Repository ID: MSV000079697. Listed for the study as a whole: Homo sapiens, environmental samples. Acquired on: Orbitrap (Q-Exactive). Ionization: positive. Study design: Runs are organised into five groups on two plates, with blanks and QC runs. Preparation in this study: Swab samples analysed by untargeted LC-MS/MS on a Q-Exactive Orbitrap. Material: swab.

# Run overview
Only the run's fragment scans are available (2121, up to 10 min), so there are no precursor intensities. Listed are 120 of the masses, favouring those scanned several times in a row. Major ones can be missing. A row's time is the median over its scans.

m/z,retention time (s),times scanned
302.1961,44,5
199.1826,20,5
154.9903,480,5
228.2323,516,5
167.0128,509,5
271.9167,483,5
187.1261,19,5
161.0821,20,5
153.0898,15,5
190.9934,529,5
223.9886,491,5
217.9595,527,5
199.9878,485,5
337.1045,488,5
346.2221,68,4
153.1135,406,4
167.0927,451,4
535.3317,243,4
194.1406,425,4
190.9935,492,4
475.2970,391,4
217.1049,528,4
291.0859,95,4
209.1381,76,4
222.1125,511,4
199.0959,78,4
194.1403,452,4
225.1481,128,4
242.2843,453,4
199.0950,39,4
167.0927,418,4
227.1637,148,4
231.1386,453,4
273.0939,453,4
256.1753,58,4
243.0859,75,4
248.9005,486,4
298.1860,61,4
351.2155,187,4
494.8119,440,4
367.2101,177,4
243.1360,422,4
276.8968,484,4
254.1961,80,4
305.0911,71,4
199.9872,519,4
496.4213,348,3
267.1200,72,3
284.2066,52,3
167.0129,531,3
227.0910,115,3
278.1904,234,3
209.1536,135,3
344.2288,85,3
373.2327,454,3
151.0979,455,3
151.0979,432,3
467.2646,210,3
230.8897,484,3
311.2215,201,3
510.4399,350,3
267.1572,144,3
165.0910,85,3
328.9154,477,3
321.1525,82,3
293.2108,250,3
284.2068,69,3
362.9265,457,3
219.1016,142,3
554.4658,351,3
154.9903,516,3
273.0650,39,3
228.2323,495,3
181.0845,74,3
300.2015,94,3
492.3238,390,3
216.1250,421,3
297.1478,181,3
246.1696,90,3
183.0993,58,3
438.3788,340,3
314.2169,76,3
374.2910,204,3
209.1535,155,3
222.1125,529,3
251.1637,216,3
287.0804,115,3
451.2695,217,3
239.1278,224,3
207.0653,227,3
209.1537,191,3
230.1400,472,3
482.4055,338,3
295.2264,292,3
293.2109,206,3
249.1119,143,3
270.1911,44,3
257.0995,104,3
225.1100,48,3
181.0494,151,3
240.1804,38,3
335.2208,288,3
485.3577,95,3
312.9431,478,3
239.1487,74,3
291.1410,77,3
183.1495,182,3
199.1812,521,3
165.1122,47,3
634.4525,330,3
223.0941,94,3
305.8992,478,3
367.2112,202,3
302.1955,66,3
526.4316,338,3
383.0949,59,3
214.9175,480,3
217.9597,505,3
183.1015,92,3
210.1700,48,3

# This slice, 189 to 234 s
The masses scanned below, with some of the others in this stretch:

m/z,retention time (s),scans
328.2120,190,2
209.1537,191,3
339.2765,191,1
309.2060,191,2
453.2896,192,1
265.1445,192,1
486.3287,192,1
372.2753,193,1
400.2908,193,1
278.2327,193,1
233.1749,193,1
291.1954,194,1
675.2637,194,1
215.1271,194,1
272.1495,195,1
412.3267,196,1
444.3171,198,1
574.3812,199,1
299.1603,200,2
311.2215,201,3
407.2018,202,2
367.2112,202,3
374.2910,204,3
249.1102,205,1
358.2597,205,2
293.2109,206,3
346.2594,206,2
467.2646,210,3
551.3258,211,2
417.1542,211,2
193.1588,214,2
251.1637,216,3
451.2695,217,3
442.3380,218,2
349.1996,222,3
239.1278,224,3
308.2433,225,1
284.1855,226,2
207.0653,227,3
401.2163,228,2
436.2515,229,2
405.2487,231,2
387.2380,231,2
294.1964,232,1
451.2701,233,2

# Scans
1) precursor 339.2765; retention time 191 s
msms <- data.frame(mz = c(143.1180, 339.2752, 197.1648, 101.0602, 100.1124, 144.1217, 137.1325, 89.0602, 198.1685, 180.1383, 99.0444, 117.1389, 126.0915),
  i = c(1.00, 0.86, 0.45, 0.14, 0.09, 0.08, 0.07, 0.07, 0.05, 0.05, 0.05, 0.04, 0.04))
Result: C18H35N4O2+; most likely C18H34N4O2 as [M+H]+. No structure assigned. Confidence 0.82.
Peaks: 99.0444 C5H7O2+; 100.1124 C6H14N+; 101.0602 C5H9O2+; 117.1389 C6H17N2+; 126.0915 C7H12NO+; 137.1325 C10H17+; 143.1180 C7H15N2O+; 180.1383 C11H18NO+; 197.1648 C11H21N2O+; 339.2752 C18H35N4O2+ (precursor)
Ranked candidates for C18H34N4O2 [M+H]+: 20% CC1(C)CC(N=C=O)CC(C)(CNC(=O)NCCCCCCN)C1 (in silico); 80% none of these

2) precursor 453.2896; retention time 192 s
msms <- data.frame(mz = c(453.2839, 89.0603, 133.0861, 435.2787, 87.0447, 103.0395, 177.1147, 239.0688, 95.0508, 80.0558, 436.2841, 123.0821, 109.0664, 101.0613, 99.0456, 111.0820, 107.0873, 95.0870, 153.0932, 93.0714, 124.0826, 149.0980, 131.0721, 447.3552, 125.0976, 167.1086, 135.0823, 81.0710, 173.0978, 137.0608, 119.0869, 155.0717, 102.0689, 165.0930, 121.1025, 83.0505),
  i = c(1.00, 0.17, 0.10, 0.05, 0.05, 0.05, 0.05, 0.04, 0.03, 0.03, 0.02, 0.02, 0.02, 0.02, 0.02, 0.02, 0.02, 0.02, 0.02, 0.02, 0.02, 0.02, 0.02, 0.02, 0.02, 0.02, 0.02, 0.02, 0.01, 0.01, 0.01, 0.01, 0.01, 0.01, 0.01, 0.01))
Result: Precursor loses H2O to 435.2787. Low-mass fragments fit 103.0395 C4H7O3+, 89.0603 C4H9O2+, 87.0447 C4H7O2+. Commonly read as 89.0603 (polyethylene glycol unit), though other structures fit. Formula: undetermined. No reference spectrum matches.

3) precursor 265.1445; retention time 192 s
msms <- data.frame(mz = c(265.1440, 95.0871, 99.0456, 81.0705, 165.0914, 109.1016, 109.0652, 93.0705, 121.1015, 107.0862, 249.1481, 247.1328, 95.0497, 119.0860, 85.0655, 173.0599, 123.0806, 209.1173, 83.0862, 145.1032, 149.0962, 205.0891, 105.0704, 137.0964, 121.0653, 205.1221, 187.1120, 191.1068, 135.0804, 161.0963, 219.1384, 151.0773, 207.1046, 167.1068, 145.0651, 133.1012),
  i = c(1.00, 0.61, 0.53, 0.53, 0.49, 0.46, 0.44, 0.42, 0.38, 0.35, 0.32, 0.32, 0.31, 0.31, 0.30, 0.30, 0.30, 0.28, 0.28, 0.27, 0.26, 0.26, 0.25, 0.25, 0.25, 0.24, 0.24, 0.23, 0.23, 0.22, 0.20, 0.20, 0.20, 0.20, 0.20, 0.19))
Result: Tentative composition C15H21O4+. Confidence 0.78.
Peaks: 81.0705 C6H9+; 83.0862 C6H11+; 85.0655 C5H9O+; 93.0705 C7H9+; 95.0497 C6H7O+; 105.0704 C8H9+; 107.0862 C8H11+; 109.0652 C7H9O+; 109.1016 C8H13+; 119.0860 C9H11+; 121.0653 C8H9O+; 121.1015 C9H13+; 123.0806 C8H11O+; 135.0804 C9H11O+; 137.0964 C9H13O+; 145.0651 C10H9O+; 149.0962 C10H13O+; 161.0963 C11H13O+; 165.0914 C10H13O2+; 167.1068 C10H15O2+ (loss of C5H6O2); 187.1120 C13H15O+ (loss of C2H6O3); 191.1068 C12H15O2+ (loss of C3H6O2); 205.1221 C13H17O2+ (loss of C2H4O2); 209.1173 C12H17O3+ (loss of C3H4O); 219.1384 C14H19O2+ (loss of CH2O2); 247.1328 C15H19O3+ (loss of H2O); 265.1440 C15H21O4+ (precursor)

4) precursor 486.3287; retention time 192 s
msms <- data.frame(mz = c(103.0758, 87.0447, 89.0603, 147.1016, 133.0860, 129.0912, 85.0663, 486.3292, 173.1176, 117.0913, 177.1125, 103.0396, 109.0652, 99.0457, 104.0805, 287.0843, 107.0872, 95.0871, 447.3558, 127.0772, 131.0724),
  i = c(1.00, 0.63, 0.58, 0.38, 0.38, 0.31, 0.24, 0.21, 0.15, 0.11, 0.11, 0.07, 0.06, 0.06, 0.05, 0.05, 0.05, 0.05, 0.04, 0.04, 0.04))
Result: [M+NH4]+ of C22H44O10; best candidate, uncertain: C=CCOCCOCCOCCOCCOCCOCCOCCOCCOCCOC. Confidence 0.59. Class: Organooxygen compounds.
Peaks: 87.0447 C4H7O2+; 89.0603 C4H9O2+; 103.0396 C4H7O3+; 103.0758 C5H11O2+; 109.0652 C7H9O+; 117.0913 C6H13O2+; 129.0912 C7H13O2+; 147.1016 C7H15O3+; 173.1176 C9H17O3+; 177.1125 C8H17O4+; 486.3292 C22H48NO10+ (precursor)
Ranked candidates for C22H44O10 [M+NH4]+: 59% C=CCOCCOCCOCCOCCOCCOCCOCCOCCOCCOC; 41% none of these

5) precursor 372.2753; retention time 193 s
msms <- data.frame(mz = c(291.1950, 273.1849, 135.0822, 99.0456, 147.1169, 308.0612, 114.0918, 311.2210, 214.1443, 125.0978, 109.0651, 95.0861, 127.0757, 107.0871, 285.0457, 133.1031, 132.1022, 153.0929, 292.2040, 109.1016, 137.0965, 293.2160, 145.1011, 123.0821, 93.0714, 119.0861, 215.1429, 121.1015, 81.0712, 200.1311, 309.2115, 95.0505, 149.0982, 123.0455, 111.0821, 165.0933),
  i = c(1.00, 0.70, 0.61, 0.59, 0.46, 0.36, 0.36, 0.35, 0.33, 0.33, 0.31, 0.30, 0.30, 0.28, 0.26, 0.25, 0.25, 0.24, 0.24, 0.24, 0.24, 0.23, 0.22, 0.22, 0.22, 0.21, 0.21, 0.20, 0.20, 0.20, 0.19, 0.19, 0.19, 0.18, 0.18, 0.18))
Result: Tentative composition C20H38NO5+. This scan alone may not settle the call.

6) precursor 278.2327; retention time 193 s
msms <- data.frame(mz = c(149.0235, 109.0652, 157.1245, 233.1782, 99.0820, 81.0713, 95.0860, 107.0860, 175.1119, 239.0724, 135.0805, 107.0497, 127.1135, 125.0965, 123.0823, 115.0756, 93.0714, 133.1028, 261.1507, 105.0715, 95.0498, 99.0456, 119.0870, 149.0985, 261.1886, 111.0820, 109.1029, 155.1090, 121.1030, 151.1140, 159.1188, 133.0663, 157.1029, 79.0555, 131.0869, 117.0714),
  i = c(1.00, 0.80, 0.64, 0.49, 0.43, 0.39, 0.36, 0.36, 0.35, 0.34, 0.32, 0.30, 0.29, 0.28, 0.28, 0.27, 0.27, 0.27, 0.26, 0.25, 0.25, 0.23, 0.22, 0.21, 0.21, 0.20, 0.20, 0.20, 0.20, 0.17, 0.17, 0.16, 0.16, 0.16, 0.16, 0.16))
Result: The ion is C14H32NO4+. This ion alone may not settle the call. Much of the strong signal is not assigned to this ion.

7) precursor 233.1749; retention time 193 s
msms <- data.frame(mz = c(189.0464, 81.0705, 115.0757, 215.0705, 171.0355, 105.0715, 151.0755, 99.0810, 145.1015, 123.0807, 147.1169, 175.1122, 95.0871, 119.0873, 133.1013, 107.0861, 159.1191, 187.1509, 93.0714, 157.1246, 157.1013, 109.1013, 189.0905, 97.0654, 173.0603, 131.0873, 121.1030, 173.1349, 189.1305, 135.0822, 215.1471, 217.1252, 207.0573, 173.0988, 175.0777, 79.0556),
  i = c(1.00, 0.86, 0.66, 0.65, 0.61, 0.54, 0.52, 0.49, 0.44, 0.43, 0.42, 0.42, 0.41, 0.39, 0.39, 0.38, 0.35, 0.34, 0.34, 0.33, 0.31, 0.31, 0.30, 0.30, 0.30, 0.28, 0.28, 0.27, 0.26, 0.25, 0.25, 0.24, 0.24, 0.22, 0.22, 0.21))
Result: Tentative composition C12H25O4+. The call may need more than this one scan. Much of the strong signal is not assigned to this ion.

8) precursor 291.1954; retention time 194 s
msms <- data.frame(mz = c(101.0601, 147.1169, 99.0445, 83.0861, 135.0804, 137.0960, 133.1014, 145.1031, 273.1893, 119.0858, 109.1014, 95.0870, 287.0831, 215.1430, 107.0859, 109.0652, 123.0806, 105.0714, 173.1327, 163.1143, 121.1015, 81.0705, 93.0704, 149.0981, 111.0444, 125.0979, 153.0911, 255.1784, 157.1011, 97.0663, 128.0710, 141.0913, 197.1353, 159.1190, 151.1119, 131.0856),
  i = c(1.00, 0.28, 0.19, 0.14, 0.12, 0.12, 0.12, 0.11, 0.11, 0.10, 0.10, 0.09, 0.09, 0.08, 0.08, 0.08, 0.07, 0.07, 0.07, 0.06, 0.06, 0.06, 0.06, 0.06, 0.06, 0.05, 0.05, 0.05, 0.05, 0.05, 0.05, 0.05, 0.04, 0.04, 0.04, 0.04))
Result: C18H27O3+; most likely C18H26O3 as [M+H]+. No structure assigned. Confidence 0.74.
Peaks: 81.0705 C6H9+; 83.0861 C6H11+; 93.0704 C7H9+; 99.0445 C5H7O2+; 101.0601 C5H9O2+; 107.0859 C8H11+; 109.0652 C7H9O+; 109.1014 C8H13+; 111.0444 C6H7O2+; 119.0858 C9H11+; 121.1015 C9H13+; 123.0806 C8H11O+; 131.0856 C10H11+; 135.0804 C9H11O+; 137.0960 C9H13O+; 141.0913 C8H13O2+; 147.1169 C11H15+; 151.1119 C10H15O+; 153.0911 C9H13O2+; 157.1011 C12H13+; 173.1327 C13H17+; 215.1430 C15H19O+ (loss of C3H8O2)

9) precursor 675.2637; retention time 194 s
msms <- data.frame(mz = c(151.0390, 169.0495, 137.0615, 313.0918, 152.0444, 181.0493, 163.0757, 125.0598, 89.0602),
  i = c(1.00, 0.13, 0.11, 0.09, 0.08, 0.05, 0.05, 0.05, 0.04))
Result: [M+H]+ of C34H42O14; a weak lead is COc1cc(CC(CO)C(CO)Cc2ccc(OC3OC(COC(=O)c4ccc(O)c(OC)c4)C(O)C(O)C3O)c(OC)c2)ccc1O or something close to it. Confidence 0.52. Class: Lignan glycosides.
Peaks: 89.0602 C4H9O2+; 125.0598 C7H9O2+; 151.0390 C8H7O3+; 163.0757 C10H11O2+; 169.0495 C8H9O4+; 181.0493 C9H9O4+; 313.0918 C14H17O8+
Ranked candidates for C34H42O14 [M+H]+: 41% COc1cc(CC(CO)C(CO)Cc2ccc(OC3OC(COC(=O)c4ccc(O)c(OC)c4)C(O)C(O)C3O)c(OC)c2)ccc1O; 59% none of these

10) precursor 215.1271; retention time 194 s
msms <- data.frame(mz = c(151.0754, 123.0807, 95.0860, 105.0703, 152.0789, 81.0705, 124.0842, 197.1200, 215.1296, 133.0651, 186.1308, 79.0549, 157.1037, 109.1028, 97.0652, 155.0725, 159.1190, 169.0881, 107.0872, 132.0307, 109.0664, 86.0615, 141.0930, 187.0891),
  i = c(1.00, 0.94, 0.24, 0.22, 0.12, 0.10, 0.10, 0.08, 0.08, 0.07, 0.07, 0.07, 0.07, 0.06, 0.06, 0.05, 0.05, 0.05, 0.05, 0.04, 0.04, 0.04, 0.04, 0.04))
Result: C11H19O4+; most likely C11H18O4 as [M+H]+. No structure assigned. Confidence 0.90.
Peaks: 79.0549 C6H7+; 81.0705 C6H9+; 95.0860 C7H11+; 97.0652 C6H9O+; 105.0703 C8H9+; 123.0807 C8H11O+ (loss of C3H8O3); 133.0651 C9H9O+; 151.0754 C9H11O2+; 215.1296 C11H19O4+ (precursor)

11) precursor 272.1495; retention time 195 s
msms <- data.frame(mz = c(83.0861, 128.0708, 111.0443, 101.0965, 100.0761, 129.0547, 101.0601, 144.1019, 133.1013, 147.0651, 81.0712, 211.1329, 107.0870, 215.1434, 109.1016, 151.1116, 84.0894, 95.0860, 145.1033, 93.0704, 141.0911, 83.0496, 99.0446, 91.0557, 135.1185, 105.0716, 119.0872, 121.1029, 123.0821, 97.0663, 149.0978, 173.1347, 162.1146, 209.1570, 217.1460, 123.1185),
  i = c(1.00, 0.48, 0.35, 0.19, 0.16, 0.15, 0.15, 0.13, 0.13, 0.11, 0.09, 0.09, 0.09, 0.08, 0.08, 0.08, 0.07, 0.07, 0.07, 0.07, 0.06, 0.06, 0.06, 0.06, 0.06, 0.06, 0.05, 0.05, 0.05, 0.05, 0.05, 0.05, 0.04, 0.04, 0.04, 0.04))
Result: Tentative composition C13H22NO5+. Confidence 0.82.
Peaks: 83.0496 C5H7O+; 83.0861 C6H11+; 93.0704 C7H9+; 95.0860 C7H11+; 99.0446 C5H7O2+; 100.0761 C5H10NO+; 101.0601 C5H9O2+; 101.0965 C6H13O+; 109.1016 C8H13+; 111.0443 C6H7O2+; 128.0708 C6H10NO2+; 129.0547 C6H9O3+; 141.0911 C8H13O2+; 144.1019 C7H14NO2+; 147.0651 C6H11O4+; 151.1116 C10H15O+; 211.1329 C12H19O3+ (loss of CH3NO2)

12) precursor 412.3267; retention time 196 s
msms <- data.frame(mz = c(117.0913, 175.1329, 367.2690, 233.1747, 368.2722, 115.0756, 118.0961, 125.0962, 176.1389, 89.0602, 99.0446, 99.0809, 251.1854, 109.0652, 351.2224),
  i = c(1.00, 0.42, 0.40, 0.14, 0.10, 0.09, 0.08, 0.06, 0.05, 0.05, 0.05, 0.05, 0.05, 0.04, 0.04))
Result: Tentative composition C20H46NO7+. Confidence 0.56.
Peaks: 89.0602 C4H9O2+; 99.0446 C5H7O2+; 99.0809 C6H11O+; 109.0652 C7H9O+; 115.0756 C6H11O2+; 117.0913 C6H13O2+; 125.0962 C8H13O+; 175.1329 C9H19O3+; 251.1854 C12H27O5+; 367.2690 C18H39O7+ (loss of C2H7N)
Ranked candidates for C20H42O7 [M+NH4]+: 21% CCOCC(C)OCC(C)OCC(C)OCC(C)OCC(C)OCC(C)O; 9% CCOC(C)COC(C)COC(C)COC(C)COC(C)COC(C)CO; 70% none of these

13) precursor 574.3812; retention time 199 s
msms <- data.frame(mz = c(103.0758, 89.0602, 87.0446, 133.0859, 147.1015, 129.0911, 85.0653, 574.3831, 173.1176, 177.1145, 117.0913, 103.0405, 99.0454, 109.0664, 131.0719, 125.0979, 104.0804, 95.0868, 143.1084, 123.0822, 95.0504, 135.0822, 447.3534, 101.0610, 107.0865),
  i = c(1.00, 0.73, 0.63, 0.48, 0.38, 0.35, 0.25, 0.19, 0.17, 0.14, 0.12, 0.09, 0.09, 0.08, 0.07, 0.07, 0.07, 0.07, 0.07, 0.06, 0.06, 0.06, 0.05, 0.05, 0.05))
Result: Tentative composition C26H56NO12+. This scan alone may not settle the call. Confidence 0.63.
Peaks: 85.0653 C5H9O+; 87.0446 C4H7O2+; 89.0602 C4H9O2+; 103.0758 C5H11O2+; 107.0865 C8H11+; 117.0913 C6H13O2+; 129.0911 C7H13O2+; 147.1015 C7H15O3+; 173.1176 C9H17O3+; 177.1145 C11H15NO+•; 574.3831 C26H56NO12+ (precursor)

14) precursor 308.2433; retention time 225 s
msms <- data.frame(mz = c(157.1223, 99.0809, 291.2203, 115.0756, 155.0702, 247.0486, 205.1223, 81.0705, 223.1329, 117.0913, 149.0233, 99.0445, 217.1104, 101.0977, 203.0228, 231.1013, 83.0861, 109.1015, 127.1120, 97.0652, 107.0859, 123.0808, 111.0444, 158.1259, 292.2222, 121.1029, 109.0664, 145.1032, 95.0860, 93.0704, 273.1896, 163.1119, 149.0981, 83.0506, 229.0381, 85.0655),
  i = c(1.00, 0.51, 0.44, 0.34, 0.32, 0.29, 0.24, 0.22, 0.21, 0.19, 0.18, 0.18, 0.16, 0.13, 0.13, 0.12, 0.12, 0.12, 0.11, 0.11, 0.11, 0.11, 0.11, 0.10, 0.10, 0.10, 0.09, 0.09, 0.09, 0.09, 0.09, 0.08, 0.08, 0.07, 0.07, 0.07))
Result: C15H34NO5+; most likely C15H30O5 as [M+NH4]+. No structure assigned. Confidence 0.77.
Peaks: 81.0705 C6H9+; 83.0861 C6H11+; 85.0655 C5H9O+; 93.0704 C7H9+; 95.0860 C7H11+; 97.0652 C6H9O+; 99.0445 C5H7O2+; 99.0809 C6H11O+; 107.0859 C8H11+; 109.1015 C8H13+; 111.0444 C6H7O2+; 115.0756 C6H11O2+; 117.0913 C6H13O2+; 123.0808 C8H11O+; 127.1120 C8H15O+; 155.0702 C8H11O3+; 157.1223 C9H17O2+; 163.1119 C11H15O+

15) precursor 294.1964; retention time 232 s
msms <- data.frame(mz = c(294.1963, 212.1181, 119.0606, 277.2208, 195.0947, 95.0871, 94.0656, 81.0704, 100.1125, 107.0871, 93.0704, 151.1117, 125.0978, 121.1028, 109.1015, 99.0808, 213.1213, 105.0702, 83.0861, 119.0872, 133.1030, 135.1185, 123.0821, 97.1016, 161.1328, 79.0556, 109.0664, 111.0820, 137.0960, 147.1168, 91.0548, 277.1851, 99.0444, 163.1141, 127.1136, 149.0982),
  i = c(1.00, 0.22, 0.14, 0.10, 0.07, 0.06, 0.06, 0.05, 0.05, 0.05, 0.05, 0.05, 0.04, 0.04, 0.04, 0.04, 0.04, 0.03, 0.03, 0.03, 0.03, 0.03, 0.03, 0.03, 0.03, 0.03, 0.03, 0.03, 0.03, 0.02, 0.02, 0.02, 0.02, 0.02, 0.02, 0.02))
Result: Low-mass fragments fit 161.1328 C12H17+, 147.1168 C11H15+, 119.0606 C7H7N2+, 109.1015 C8H13+, 105.0702 C8H9+, 100.1125 C6H14N+, 99.0808 C6H11O+, 97.1016 C7H13+, 94.0656 C6H8N+, 93.0704 C7H9+, 91.0548 C7H7+, 83.0861 C6H11+, 81.0704 C6H9+. Formula: undetermined. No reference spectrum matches.

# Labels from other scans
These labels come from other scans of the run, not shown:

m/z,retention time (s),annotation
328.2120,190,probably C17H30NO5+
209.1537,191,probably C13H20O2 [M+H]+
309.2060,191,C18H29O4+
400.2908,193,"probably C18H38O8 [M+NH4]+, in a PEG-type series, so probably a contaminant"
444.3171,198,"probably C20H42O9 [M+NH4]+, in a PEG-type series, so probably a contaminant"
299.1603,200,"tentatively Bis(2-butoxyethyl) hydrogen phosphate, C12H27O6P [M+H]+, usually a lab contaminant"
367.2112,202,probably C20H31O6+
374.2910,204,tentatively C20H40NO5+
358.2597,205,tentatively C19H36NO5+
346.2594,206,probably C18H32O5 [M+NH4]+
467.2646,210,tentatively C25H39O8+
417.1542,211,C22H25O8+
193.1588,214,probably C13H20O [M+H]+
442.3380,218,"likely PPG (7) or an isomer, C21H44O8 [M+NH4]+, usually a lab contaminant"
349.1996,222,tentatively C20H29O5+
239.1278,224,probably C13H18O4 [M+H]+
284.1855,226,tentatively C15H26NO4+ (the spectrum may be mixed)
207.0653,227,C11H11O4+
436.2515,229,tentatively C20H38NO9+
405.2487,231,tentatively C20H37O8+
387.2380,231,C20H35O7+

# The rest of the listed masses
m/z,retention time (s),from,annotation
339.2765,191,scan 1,probably C18H34N4O2 [M+H]+
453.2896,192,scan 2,unlabelled
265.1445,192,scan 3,tentatively C15H21O4+
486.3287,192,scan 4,"tentatively C=CCOCCOCCOCCOCCOCCOCCOCCOCCOCCOC, C22H44O10 [M+NH4]+, usually a lab contaminant"
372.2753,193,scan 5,tentatively C20H38NO5+
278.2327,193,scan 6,probably C14H32NO4+ (the spectrum may be mixed)
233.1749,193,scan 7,tentatively C12H25O4+ (the spectrum may be mixed)
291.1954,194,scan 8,probably C18H26O3 [M+H]+
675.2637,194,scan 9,"tentatively COc1cc(CC(CO)C(CO)Cc2ccc(OC3OC(COC(=O)c4ccc(O)c(OC)c4)C(O)C(O)C3O)c(OC)c2)ccc1O or an isomer, C34H42O14 [M+H]+"
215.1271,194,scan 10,probably C11H18O4 [M+H]+
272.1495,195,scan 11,tentatively C13H22NO5+
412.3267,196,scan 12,tentatively C20H46NO7+
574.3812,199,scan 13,"tentatively C26H56NO12+, in a PEG-type series, so probably a contaminant"
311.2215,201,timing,probably [M+H-H2O]+ of the molecule that gives 346.2594 (C18H32O5)
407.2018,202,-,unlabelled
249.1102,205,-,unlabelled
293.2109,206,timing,probably [M+H-2H2O]+ of the molecule that gives 346.2594 (C18H32O5)
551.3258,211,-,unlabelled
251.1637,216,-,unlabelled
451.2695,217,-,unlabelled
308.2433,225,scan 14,probably C15H30O5 [M+NH4]+
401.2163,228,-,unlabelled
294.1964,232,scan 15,unlabelled
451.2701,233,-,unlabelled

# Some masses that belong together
- At 206 s, 3 masses probably come from one molecule, C18H32O5: 346.2594 [M+NH4]+, 311.2215 [M+H-H2O]+ and 293.2109 [M+H-2H2O]+.